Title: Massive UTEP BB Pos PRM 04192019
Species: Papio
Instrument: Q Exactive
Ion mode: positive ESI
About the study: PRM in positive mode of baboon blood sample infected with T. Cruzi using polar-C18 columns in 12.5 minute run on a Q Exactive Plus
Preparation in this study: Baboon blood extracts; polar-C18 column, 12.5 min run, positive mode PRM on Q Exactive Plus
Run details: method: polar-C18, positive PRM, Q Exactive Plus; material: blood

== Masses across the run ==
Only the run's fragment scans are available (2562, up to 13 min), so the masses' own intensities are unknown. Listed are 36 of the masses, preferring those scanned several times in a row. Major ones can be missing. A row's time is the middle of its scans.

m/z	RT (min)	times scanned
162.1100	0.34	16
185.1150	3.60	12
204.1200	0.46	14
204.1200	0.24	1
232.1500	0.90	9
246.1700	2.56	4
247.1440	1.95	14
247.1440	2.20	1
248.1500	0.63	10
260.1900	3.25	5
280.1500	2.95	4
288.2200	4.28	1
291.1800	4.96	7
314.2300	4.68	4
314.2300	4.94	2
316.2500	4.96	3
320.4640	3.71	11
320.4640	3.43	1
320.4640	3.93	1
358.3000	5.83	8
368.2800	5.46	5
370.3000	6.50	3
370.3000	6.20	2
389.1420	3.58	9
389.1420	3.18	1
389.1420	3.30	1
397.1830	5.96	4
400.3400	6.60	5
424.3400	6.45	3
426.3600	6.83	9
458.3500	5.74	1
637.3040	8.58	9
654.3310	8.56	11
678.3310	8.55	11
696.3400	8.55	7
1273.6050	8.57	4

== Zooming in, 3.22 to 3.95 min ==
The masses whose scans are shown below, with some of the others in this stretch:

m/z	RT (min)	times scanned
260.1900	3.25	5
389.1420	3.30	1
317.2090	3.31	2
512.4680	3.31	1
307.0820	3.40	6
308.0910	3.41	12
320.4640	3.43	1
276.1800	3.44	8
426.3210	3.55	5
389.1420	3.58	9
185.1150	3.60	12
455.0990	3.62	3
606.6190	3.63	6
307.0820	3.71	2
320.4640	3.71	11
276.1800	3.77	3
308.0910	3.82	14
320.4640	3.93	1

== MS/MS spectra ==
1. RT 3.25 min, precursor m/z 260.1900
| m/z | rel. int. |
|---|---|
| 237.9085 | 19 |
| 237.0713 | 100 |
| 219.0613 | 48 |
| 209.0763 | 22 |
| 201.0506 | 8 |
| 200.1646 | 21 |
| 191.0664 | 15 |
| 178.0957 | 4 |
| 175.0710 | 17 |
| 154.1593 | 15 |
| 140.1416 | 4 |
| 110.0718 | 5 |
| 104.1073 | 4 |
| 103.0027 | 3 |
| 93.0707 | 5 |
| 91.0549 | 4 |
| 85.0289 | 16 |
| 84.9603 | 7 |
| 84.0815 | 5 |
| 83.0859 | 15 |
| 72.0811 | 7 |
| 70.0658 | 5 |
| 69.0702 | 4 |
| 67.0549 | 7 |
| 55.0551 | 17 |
By mass alone: 154.1593 C10H20N+, 84.0815 C5H10N+, 83.0859 C6H11+, 72.0811 C4H10N+, 70.0658 C4H8N+, 67.0549 C5H7+, 55.0551 C4H7+.

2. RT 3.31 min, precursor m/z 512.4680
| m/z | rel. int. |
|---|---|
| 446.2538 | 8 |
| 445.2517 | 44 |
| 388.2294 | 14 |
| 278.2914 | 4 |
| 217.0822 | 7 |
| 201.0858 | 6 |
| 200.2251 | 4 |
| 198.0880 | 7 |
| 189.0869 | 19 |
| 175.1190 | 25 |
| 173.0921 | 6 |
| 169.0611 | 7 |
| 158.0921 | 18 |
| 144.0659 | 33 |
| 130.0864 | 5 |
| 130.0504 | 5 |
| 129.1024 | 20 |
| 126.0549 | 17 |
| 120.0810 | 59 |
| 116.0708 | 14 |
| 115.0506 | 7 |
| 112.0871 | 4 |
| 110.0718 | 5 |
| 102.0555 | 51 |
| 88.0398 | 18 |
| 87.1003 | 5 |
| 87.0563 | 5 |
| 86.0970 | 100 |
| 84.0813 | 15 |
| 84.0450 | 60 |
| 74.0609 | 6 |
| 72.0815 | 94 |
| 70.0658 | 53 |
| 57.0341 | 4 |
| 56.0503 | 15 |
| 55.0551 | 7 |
Formula candidates: C31H62NO4+ 0.58. Assuming C31H62NO4+: peaks explained: 144.0659 C6H10NO3+, 130.0864 C6H12NO2+, 130.0504 C5H8NO3+, 126.0549 C6H8NO2+, 120.0810 C8H10N+, 116.0708 C5H10NO2+, 102.0555 C4H8NO2+, 88.0398 C3H6NO2+, 86.0970 C5H12N+, 84.0813 C5H10N+, 84.0450 C4H6NO+, 74.0609 C3H8NO+, 72.0815 C4H10N+, 70.0658 C4H8N+, 56.0503 C3H6N+, 55.0551 C4H7+.

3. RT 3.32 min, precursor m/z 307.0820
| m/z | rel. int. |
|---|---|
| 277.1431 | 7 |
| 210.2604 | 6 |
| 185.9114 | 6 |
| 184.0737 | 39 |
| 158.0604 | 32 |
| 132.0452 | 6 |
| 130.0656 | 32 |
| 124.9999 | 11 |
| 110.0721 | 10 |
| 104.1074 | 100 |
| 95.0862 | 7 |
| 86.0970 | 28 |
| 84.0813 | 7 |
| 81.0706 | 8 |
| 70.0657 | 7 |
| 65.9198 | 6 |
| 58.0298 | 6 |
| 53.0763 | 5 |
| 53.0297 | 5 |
By mass alone: 130.0656 C9H8N+, 104.1074 C5H14NO+, 95.0862 C7H11+, 86.0970 C5H12N+, 84.0813 C5H10N+, 81.0706 C6H9+, 70.0657 C4H8N+, 58.0298 C2H4NO+.

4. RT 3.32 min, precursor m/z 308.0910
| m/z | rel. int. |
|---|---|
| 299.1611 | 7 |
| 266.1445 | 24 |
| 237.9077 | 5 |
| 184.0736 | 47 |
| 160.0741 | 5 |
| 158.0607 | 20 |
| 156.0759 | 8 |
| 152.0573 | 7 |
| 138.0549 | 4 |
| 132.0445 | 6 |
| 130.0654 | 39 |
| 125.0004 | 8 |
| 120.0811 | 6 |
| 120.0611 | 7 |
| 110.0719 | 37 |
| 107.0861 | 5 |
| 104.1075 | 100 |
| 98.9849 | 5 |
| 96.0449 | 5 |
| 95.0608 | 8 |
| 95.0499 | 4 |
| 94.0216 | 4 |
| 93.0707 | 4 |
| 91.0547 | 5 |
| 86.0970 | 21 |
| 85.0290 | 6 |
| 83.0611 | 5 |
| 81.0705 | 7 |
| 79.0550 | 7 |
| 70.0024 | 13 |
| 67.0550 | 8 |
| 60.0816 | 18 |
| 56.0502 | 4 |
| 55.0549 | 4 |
Formula candidates: C13H15ClN5O2+ 0.21; C10H18N3O6S+ 0.11. By mass alone: 130.0654 C9H8N+, 120.0811 C8H10N+, 107.0861 C8H11+, 104.1075 C5H14NO+, 95.0608 C5H7N2+, 91.0547 C7H7+, 86.0970 C5H12N+, 85.0290 C4H5O2+, 81.0705 C6H9+, 79.0550 C6H7+, 67.0550 C5H7+, 60.0816 C3H10N+.

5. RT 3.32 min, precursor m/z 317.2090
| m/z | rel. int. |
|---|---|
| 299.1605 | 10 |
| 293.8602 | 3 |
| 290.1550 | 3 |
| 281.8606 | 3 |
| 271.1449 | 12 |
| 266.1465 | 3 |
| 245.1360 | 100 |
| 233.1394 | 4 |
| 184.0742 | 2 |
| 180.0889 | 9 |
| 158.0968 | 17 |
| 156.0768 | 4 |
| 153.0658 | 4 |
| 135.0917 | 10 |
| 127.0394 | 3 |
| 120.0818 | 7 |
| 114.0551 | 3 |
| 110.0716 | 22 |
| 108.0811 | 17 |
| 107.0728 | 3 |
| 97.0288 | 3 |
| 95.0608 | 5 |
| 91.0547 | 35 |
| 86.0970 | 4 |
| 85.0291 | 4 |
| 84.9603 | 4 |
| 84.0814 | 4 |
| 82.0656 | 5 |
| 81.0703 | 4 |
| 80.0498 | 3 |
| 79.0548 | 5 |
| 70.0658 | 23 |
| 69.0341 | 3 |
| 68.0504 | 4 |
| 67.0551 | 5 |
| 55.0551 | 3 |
By mass alone: 108.0811 C7H10N+, 95.0608 C5H7N2+, 91.0547 C7H7+, 82.0656 C5H8N+, 70.0658 C4H8N+.

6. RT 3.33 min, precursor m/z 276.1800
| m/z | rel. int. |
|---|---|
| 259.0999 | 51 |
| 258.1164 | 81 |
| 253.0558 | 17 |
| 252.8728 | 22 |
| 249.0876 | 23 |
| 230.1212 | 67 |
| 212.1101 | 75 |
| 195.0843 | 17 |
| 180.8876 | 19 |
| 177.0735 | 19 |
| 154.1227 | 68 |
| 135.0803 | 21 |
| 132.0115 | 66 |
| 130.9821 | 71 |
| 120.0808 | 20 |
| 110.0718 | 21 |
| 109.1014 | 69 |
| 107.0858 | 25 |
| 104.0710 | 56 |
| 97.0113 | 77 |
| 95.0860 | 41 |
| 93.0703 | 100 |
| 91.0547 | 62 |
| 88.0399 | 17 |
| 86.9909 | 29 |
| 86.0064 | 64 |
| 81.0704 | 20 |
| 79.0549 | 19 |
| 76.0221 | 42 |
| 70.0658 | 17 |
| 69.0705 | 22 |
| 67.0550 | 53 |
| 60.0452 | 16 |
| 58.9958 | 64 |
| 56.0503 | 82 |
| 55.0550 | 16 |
The ion is C13H26NO5+. This scan alone may not settle the call.

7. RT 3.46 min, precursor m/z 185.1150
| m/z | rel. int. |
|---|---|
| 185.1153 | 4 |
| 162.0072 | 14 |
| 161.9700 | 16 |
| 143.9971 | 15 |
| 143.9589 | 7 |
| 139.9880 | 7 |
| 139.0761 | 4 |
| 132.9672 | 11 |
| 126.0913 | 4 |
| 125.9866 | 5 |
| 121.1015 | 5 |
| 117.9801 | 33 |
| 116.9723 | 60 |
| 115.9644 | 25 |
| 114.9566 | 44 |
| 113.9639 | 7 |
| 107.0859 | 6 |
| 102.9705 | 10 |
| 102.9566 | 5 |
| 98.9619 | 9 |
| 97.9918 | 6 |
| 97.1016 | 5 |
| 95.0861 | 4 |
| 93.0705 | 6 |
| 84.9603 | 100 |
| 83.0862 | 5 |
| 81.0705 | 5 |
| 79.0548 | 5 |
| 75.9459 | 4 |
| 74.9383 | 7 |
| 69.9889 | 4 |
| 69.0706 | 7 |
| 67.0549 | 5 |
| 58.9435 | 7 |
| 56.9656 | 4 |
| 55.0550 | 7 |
Likely inorganic or metal-containing ion. This scan alone may not settle the call. Estimated probability 0.78.

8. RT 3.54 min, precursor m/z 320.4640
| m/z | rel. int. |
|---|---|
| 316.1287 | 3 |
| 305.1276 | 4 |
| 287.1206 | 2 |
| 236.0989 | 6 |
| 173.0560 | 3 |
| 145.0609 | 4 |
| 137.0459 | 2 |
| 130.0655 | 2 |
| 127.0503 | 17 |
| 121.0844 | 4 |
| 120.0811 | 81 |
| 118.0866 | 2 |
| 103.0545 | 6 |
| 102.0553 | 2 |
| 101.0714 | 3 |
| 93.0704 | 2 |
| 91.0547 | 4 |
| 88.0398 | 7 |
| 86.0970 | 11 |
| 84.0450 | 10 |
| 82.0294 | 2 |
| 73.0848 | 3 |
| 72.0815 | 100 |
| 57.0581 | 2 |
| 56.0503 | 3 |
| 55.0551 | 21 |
By mass alone: 120.0811 C8H10N+, 103.0545 C8H7+, 88.0398 C3H6NO2+, 86.0970 C5H12N+, 84.0450 C4H6NO+, 72.0815 C4H10N+, 55.0551 C4H7+.

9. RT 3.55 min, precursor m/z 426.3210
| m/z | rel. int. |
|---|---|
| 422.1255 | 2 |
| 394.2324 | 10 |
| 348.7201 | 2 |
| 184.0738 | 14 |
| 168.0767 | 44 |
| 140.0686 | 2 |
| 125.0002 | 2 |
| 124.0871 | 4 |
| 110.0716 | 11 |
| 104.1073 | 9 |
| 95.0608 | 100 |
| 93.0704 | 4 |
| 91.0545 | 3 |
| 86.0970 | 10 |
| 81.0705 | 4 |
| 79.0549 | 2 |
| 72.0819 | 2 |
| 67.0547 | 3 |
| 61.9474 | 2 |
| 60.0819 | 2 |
By mass alone: 104.1073 C5H14NO+, 95.0608 C5H7N2+, 86.0970 C5H12N+.

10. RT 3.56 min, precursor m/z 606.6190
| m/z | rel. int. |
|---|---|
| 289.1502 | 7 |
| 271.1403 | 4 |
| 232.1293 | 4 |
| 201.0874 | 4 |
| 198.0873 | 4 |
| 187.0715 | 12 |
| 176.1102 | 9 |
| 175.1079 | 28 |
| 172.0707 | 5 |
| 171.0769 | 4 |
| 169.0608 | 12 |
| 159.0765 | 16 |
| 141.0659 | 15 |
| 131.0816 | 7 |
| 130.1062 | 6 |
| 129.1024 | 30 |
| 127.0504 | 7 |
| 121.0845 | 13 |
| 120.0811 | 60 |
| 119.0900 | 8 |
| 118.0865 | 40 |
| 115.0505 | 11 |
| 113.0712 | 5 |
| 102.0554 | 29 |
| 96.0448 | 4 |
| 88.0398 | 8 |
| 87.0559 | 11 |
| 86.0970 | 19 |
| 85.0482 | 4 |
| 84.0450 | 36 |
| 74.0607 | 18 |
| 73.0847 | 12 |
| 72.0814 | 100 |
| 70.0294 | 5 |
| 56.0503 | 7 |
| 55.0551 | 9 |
Formula candidates: C40H80NO2+ 0.53. Assuming C40H80NO2+: assigned product ions: 120.0811 C8H10N+, 118.0865 C5H12NO2+, 102.0554 C4H8NO2+, 96.0448 C5H6NO+, 88.0398 C3H6NO2+, 86.0970 C5H12N+, 84.0450 C4H6NO+, 74.0607 C3H8NO+, 72.0814 C4H10N+, 70.0294 C3H4NO+, 56.0503 C3H6N+, 55.0551 C4H7+.

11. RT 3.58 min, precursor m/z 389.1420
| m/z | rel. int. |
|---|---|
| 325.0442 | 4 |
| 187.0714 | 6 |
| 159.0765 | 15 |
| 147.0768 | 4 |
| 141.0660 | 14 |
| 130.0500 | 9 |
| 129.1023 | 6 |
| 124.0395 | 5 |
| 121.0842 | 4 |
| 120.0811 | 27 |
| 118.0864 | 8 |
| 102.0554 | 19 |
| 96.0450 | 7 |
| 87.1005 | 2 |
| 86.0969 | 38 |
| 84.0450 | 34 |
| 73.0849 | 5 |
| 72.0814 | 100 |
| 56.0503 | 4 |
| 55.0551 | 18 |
By mass alone: 120.0811 C8H10N+, 118.0864 C5H12NO2+, 102.0554 C4H8NO2+, 86.0969 C5H12N+, 84.0450 C4H6NO+, 72.0814 C4H10N+, 55.0551 C4H7+.

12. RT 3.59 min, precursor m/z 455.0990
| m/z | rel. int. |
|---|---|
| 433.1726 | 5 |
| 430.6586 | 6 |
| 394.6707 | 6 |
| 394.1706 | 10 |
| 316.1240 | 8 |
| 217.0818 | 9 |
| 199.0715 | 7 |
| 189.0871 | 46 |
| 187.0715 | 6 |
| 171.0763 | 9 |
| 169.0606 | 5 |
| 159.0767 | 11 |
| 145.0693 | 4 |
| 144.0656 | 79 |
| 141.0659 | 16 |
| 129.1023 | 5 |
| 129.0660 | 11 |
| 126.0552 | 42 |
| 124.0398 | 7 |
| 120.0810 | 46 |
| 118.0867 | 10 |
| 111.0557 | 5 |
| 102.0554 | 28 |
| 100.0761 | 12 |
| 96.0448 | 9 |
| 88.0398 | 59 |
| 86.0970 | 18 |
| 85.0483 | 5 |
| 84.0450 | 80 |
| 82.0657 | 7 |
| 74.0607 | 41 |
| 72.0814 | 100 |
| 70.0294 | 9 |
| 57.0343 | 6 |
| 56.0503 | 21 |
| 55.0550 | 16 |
By mass alone: 120.0810 C8H10N+, 118.0867 C5H12NO2+, 111.0557 C5H7N2O+, 102.0554 C4H8NO2+, 88.0398 C3H6NO2+, 86.0970 C5H12N+, 84.0450 C4H6NO+, 82.0657 C5H8N+, 74.0607 C3H8NO+, 72.0814 C4H10N+, 70.0294 C3H4NO+, 57.0343 C3H5O+, 56.0503 C3H6N+, 55.0550 C4H7+.

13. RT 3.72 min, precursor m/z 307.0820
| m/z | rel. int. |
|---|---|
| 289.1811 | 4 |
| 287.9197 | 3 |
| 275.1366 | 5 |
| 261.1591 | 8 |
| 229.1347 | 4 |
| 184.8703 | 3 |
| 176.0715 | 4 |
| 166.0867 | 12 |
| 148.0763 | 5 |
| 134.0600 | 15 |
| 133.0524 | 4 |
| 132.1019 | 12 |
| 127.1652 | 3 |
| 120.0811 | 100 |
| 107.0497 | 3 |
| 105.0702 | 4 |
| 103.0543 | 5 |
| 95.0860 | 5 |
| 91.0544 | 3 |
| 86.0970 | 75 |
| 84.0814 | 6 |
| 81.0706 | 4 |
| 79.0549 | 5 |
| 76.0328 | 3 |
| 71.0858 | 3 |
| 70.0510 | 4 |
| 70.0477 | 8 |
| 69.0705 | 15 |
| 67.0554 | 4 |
Tentative composition C16H11N4O3+. The call may need more than this one scan.

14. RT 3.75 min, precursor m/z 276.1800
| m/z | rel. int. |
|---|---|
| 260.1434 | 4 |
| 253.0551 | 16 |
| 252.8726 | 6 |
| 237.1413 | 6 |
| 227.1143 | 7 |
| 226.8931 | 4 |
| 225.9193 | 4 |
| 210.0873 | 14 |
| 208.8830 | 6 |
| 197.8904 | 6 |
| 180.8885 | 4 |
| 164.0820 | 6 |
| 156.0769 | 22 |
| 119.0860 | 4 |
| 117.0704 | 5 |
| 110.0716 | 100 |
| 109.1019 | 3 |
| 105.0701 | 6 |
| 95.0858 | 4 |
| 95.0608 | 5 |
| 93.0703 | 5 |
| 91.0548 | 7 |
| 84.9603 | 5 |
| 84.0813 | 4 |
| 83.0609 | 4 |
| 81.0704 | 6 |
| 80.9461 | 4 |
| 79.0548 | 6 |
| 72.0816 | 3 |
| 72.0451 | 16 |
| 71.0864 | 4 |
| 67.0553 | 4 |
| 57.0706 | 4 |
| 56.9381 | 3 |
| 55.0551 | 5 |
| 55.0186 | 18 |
Formula candidates: C13H26NO5+ 0.23. By mass alone: 105.0701 C8H9+, 91.0548 C7H7+, 81.0704 C6H9+, 79.0548 C6H7+, 72.0451 C3H6NO+, 55.0551 C4H7+, 55.0186 C3H3O+.

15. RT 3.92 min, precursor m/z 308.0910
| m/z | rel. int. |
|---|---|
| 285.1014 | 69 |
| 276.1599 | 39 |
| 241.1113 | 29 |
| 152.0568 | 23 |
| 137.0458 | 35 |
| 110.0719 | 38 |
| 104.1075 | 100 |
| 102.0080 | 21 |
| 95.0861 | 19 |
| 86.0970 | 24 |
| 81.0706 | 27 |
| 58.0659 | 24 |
By mass alone: 104.1075 C5H14NO+, 95.0861 C7H11+, 86.0970 C5H12N+, 81.0706 C6H9+, 58.0659 C3H8N+.

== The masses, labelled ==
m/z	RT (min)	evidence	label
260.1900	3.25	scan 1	unknown
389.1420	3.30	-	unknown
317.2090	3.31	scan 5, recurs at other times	unknown (perhaps background, or a peak's tail)
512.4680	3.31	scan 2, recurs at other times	unknown (perhaps background, or a peak's tail)
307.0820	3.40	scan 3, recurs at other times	unknown (perhaps background, or a peak's tail)
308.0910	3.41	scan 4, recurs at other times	unknown (perhaps background, or a peak's tail)
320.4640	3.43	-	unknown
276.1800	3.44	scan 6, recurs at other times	probably C13H26NO5+ (perhaps background, or a peak's tail)
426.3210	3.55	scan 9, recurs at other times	unknown (perhaps background, or a peak's tail)
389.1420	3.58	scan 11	unknown
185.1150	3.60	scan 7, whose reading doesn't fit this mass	unknown
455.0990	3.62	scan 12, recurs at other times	unknown (perhaps background, or a peak's tail)
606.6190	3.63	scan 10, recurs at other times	unknown (perhaps background, or a peak's tail)
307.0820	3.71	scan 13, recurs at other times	tentatively C16H11N4O3+ (perhaps background, or a peak's tail)
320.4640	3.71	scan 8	unknown
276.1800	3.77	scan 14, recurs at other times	unknown (perhaps background, or a peak's tail)
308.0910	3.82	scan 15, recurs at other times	unknown (perhaps background, or a peak's tail)
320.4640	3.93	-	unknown